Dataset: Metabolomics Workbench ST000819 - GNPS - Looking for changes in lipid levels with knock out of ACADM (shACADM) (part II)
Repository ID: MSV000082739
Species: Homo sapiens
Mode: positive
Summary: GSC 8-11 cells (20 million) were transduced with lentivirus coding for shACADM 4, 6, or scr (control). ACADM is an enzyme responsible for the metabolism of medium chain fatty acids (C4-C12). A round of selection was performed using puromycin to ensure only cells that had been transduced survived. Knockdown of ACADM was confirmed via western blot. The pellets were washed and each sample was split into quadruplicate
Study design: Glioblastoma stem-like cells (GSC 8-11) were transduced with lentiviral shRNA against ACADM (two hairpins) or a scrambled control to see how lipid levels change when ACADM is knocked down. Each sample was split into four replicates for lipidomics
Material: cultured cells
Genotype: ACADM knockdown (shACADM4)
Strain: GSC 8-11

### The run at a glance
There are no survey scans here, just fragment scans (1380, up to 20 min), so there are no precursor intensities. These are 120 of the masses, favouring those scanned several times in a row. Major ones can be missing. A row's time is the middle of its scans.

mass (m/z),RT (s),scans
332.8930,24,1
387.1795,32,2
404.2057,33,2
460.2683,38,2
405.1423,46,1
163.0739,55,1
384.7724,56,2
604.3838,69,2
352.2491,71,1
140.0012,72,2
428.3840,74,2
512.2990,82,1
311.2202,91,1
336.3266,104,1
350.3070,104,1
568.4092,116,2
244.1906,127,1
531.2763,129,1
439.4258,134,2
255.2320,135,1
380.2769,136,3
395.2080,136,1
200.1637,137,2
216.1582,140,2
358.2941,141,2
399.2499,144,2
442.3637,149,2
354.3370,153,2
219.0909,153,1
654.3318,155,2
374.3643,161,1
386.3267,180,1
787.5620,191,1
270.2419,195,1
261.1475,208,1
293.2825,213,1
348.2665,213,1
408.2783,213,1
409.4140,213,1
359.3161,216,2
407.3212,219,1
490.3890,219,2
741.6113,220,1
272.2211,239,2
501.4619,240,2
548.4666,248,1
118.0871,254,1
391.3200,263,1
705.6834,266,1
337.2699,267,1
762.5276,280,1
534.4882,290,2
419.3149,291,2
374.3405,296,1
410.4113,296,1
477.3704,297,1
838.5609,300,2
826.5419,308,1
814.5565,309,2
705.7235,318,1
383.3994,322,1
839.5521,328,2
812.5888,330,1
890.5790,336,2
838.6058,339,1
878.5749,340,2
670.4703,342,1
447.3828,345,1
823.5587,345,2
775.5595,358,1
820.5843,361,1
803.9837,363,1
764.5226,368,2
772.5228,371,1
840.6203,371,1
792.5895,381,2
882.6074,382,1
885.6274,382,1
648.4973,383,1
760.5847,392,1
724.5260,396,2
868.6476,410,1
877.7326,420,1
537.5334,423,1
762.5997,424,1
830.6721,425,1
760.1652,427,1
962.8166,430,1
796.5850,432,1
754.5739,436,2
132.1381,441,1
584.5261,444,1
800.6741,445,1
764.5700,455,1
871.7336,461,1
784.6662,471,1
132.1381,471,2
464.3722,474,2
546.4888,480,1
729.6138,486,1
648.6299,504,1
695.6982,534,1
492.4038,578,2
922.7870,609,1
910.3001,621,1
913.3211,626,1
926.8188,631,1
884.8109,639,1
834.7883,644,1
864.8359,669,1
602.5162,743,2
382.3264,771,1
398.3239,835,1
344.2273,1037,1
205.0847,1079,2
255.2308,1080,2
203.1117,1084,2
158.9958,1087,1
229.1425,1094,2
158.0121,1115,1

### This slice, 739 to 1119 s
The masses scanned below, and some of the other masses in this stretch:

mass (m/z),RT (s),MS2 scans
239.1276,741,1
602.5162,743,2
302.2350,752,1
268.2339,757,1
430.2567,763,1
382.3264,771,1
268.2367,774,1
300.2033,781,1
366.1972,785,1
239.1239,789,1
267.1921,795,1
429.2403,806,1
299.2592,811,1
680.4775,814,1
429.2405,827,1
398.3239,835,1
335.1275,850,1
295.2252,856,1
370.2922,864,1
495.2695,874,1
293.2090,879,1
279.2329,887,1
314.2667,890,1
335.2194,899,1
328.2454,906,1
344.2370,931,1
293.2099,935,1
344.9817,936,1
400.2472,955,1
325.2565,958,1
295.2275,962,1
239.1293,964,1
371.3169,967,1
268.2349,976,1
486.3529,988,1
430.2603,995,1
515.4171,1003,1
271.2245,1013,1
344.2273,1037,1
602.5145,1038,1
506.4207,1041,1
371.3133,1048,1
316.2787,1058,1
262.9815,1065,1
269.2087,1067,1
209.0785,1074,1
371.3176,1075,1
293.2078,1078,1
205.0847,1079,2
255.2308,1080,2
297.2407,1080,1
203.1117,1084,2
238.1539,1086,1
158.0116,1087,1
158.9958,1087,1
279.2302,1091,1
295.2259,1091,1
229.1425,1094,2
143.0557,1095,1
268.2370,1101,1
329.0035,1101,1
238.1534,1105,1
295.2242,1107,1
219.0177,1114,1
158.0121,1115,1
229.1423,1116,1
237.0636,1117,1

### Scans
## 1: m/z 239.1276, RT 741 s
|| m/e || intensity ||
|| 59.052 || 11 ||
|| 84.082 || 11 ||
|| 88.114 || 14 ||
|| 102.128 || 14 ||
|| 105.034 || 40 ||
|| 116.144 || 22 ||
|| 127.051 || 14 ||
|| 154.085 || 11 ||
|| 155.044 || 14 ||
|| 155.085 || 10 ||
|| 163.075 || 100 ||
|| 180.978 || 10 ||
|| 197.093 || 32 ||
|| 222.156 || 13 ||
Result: Small ions: 102.128 C6H16N+, 84.082 C5H10N+.

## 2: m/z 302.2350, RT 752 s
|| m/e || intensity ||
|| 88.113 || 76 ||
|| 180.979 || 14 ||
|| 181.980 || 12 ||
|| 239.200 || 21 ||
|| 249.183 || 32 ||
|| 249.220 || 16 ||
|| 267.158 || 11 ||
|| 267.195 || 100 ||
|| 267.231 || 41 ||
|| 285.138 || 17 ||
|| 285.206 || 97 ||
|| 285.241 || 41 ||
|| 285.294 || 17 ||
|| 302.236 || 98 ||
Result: Not annotated.

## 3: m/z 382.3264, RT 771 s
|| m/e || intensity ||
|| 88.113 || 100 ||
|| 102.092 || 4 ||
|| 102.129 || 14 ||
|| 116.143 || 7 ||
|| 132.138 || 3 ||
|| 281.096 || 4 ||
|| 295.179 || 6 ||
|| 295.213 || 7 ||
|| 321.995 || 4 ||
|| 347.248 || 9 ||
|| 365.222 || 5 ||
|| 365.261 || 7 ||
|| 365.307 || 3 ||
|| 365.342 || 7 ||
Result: Small ions: 116.143 C7H18N+, 102.129 C6H16N+.

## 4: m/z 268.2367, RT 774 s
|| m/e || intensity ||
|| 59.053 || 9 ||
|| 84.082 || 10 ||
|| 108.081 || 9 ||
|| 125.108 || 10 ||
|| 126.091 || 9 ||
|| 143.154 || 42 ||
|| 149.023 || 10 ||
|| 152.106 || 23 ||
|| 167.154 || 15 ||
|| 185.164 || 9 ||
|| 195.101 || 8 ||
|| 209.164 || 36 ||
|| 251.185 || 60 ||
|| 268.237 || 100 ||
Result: Small ions: 167.154 C10H19N2+, 143.154 C8H19N2+.

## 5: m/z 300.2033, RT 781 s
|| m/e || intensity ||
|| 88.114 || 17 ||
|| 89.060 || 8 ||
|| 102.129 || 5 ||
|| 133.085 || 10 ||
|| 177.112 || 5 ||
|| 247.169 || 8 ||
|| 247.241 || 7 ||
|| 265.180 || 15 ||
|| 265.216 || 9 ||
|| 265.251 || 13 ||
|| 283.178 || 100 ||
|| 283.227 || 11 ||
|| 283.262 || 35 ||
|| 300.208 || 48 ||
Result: Composition C12H30NO7+; not identified further.

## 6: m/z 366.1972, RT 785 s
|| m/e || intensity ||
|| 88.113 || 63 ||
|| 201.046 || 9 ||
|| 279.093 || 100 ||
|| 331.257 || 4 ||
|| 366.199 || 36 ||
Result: Candidate ion formulas, none certain: C25H24N3+ 0.57. Under C25H24N3+: fragments: 279.093 C20H11N2+, 88.113 C5H14N+.

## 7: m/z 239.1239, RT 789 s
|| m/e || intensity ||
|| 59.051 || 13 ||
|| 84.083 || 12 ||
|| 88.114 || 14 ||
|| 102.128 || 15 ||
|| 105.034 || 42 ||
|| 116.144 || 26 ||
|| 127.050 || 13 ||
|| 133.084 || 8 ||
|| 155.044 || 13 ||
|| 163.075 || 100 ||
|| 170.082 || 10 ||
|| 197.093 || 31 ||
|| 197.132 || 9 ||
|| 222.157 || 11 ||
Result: Not annotated.

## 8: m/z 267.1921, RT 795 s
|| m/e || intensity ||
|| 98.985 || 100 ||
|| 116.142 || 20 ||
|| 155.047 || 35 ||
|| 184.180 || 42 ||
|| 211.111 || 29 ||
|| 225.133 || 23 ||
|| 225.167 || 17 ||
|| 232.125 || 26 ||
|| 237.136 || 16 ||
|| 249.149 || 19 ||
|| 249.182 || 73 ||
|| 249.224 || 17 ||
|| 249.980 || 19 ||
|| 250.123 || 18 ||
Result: Precursor loses H2O to 249.182.

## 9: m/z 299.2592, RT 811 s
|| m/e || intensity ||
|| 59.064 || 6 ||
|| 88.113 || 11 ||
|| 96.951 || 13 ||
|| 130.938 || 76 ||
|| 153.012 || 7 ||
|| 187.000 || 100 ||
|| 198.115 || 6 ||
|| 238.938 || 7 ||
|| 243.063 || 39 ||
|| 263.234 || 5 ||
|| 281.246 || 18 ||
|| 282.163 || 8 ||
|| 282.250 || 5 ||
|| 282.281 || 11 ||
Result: Tentative composition C18H35O3+. This spectrum alone may not be enough to confirm it. Some main peaks are unassigned, so the spectrum may be mixed.

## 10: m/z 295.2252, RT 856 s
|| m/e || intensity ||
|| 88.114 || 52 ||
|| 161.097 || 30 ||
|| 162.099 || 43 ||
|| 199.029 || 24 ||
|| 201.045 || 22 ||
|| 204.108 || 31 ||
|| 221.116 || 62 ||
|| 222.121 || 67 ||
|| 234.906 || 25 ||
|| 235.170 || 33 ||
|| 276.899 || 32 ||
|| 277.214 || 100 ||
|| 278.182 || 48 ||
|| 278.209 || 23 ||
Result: Precursor loses H2O to 277.214.

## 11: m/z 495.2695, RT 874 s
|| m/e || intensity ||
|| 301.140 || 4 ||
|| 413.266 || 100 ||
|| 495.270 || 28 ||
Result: Candidate ion formulas, none certain: C25H39N2O8+ 0.13.

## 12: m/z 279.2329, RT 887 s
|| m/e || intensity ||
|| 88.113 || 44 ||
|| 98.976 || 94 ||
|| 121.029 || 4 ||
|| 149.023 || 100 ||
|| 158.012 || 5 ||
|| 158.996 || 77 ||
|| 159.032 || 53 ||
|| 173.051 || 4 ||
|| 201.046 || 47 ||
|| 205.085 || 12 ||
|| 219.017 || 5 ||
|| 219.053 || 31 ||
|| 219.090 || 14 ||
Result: Tentative composition C18H31O2+. Possibly formed in the source. Some main peaks are unassigned, so the spectrum may be mixed.

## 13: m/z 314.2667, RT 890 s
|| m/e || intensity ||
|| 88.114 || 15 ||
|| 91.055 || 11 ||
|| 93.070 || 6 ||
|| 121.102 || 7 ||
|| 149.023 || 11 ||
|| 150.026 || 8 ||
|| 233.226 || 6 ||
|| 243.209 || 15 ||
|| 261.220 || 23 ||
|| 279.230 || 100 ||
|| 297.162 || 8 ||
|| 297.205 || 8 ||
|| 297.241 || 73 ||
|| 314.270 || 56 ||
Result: Ion C18H36NO3+, likely [M+NH4]+ of C18H32O3; structure open. Estimated probability 0.85.
Fragment ions: 314.270 C18H36NO3+ (precursor) | 297.241 C18H33O3+ (NH3 lost) | 279.230 C18H31O2+ (H2O + NH3 lost) | 261.220 C18H29O+ (2 H2O + NH3 lost) | 233.226 C17H29+ | 121.102 C9H13+ | 93.070 C7H9+ | 91.055 C7H7+

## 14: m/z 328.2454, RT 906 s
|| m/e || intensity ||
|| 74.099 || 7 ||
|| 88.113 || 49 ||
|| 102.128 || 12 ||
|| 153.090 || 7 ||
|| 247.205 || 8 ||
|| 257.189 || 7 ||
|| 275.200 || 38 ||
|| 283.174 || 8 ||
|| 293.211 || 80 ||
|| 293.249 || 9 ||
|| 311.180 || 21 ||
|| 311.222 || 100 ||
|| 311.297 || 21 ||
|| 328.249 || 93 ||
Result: Tentative composition C18H34NO4+. Estimated probability 0.78.
Fragment ions: 328.249 C18H34NO4+ (precursor) | 311.222 C18H31O4+ (NH3 lost) | 293.211 C18H29O3+ (H2O + NH3 lost) | 275.200 C18H27O2+ (2 H2O + NH3 lost) | 257.189 C18H25O+ | 247.205 C17H27O+

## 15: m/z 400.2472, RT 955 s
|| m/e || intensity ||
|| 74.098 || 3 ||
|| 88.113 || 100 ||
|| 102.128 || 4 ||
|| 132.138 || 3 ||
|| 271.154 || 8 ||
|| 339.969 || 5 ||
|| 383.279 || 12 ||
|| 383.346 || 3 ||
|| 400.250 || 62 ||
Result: Small ions: 88.113 C5H14N+. Candidate ion formulas, none certain: C17H39NO7P+ 0.10.

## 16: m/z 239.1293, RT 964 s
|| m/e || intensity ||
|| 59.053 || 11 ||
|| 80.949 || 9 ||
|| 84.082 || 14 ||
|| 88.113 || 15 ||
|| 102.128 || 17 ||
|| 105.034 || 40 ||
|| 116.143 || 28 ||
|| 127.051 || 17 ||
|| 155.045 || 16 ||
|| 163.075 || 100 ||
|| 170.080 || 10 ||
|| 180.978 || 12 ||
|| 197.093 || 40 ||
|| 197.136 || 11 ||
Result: Small ions: 84.082 C5H10N+.

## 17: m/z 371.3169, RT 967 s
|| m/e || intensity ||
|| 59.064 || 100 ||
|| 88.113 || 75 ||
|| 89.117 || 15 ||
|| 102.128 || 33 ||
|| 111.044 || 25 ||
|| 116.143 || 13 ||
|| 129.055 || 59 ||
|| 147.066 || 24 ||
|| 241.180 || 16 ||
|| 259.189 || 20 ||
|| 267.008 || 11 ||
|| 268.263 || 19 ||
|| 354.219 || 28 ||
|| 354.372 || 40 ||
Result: Tentative composition C22H43O4+.

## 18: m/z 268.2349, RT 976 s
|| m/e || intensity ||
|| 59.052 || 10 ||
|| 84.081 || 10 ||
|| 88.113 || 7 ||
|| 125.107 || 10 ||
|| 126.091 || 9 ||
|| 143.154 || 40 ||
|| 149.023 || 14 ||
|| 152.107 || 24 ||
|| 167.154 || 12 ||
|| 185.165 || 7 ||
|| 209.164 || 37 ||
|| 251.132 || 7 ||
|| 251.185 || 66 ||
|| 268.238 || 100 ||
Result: Small ions: 143.154 C8H19N2+, 88.113 C5H14N+.

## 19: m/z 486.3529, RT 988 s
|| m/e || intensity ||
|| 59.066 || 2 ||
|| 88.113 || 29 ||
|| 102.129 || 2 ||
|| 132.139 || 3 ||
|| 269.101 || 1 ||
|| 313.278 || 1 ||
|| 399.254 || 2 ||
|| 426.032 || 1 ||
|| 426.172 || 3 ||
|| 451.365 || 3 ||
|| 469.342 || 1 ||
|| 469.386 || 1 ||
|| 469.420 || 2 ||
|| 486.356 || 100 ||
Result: Small ions: 132.139 C7H18NO+, 88.113 C5H14N+.

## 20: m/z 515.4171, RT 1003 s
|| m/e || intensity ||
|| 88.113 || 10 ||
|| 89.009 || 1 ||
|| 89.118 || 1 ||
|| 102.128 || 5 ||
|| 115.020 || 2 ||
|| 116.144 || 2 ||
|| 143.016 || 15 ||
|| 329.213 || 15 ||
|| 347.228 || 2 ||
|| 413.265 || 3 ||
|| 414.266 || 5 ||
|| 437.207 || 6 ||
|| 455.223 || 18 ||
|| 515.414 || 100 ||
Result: Small ions: 116.144 C7H18N+, 102.128 C6H16N+, 88.113 C5H14N+.

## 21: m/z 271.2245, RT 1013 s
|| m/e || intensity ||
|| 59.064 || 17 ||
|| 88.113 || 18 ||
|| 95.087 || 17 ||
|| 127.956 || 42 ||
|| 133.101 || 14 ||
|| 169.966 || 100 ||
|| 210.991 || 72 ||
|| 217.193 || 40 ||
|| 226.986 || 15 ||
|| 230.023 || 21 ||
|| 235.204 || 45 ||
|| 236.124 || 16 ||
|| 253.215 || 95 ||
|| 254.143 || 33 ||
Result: Precursor loses 2 H2O to 235.204, 3 H2O to 217.193.

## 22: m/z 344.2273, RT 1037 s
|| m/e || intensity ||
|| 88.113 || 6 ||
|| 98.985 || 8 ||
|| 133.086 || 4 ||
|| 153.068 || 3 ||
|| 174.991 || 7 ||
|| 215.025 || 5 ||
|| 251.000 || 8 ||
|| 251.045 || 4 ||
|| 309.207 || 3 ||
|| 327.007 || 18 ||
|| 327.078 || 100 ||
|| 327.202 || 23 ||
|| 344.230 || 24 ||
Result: Tentative composition C14H34NO8+. This spectrum alone may not be enough to confirm it. Some main peaks are unassigned, so the spectrum may be mixed.

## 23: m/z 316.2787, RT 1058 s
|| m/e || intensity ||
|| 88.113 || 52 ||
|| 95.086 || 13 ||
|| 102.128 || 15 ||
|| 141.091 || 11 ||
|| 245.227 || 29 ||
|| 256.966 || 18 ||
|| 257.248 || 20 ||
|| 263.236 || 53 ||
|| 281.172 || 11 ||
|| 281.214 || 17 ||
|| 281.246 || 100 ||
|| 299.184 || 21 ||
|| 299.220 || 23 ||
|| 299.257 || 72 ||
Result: Small ions: 102.128 C6H16N+, 95.086 C7H11+, 88.113 C5H14N+.

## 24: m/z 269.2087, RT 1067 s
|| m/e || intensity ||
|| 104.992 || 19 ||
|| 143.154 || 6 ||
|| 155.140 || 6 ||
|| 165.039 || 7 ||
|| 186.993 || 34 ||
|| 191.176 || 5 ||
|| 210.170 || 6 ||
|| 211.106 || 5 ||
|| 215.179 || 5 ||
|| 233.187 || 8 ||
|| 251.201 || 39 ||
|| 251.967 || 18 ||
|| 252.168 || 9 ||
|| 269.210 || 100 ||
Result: Precursor loses 2 H2O to 233.187.

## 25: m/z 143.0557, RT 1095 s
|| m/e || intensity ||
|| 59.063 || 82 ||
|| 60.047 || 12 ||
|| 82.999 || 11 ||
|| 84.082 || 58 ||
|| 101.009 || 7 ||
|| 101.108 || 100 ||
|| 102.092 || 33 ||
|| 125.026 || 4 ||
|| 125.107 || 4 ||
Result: No confident match or formula.

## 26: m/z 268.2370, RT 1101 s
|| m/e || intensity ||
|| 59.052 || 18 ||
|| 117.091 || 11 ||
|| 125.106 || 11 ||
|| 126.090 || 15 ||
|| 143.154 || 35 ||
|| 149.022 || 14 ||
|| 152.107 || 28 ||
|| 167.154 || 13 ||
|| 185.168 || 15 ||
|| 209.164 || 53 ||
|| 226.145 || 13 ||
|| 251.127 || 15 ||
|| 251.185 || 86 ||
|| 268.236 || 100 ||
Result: Precursor loses C3H9N to 209.164. Small ions: 167.154 C10H19N2+, 152.107 C9H14NO+, 143.154 C8H19N2+.

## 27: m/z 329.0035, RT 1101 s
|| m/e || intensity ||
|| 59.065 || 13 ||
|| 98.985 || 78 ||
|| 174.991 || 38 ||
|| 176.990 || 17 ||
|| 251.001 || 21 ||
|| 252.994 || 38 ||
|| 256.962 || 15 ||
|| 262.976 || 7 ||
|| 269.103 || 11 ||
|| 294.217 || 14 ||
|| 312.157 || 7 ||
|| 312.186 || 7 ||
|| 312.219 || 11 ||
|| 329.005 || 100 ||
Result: Tentative composition C10H14KN2O4S2+. Estimated probability 0.71.
Candidates for C10H14N2O4S2 [M+K]+, with the chance of each: sultiame, NS(=O)(=O)c1ccc(N2CCCCS2(=O)=O)cc1: 28% | other: 72%
Fragment ions: 329.005 C10H14KN2O4S2+ (precursor) | 262.976 C10H8KO4S+ | 256.962 C10H6KN2S2+ | 252.994 C9H10KO4S+ (CH4N2S lost) | 251.001 C9H10KNO3S+• | 174.991 C6H4KN2O2+ | 98.985 C2H4KO2+

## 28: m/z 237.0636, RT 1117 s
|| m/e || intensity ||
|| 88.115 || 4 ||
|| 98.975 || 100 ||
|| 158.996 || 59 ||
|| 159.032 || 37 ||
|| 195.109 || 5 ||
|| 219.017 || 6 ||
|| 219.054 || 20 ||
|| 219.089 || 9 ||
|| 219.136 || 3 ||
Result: Reads as metal adduct ion. Estimated probability 0.56.

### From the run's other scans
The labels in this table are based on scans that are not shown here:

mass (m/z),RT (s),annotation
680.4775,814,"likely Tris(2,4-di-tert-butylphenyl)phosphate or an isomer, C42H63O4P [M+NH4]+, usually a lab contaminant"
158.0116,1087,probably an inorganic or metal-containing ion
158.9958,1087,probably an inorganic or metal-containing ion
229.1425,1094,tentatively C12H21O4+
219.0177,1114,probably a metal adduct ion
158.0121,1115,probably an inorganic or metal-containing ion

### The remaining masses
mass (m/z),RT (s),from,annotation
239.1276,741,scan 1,unknown
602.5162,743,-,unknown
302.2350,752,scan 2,unknown
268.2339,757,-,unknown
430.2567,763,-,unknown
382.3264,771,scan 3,unknown
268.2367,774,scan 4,unknown
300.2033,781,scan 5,probably C12H30NO7+
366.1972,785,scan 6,unknown
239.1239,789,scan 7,unknown
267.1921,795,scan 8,unknown
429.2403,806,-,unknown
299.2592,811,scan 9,tentatively C18H35O3+ (the spectrum may be mixed)
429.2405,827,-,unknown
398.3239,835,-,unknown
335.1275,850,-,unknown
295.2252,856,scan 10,unknown
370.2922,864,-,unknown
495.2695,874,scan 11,unknown
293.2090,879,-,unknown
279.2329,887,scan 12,tentatively C18H31O2+ (the spectrum may be mixed)
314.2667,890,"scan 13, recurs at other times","probably C18H32O3 [M+NH4]+ (perhaps background, or a peak's tail)"
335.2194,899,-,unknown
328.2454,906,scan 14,tentatively C18H34NO4+
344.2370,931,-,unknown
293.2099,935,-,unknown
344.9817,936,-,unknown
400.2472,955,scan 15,unknown
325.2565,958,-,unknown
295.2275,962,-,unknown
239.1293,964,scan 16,unknown
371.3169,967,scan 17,tentatively C22H43O4+
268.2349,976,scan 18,unknown
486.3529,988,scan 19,unknown
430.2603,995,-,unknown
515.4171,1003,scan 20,unknown
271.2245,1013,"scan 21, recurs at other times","unknown (perhaps background, or a peak's tail)"
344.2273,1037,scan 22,tentatively C14H34NO8+ (the spectrum may be mixed)
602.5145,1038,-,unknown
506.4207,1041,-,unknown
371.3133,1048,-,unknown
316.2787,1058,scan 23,unknown
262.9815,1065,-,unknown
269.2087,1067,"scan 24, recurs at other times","unknown (perhaps background, or a peak's tail)"
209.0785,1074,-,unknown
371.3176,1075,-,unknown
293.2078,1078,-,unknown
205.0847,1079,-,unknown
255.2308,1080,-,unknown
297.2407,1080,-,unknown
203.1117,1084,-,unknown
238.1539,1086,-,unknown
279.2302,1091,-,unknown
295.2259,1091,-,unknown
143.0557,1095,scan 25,unknown
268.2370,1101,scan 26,unknown
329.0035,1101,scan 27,tentatively C10H14KN2O4S2+
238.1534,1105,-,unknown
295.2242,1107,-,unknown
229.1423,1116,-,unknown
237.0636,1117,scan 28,probably a metal adduct ion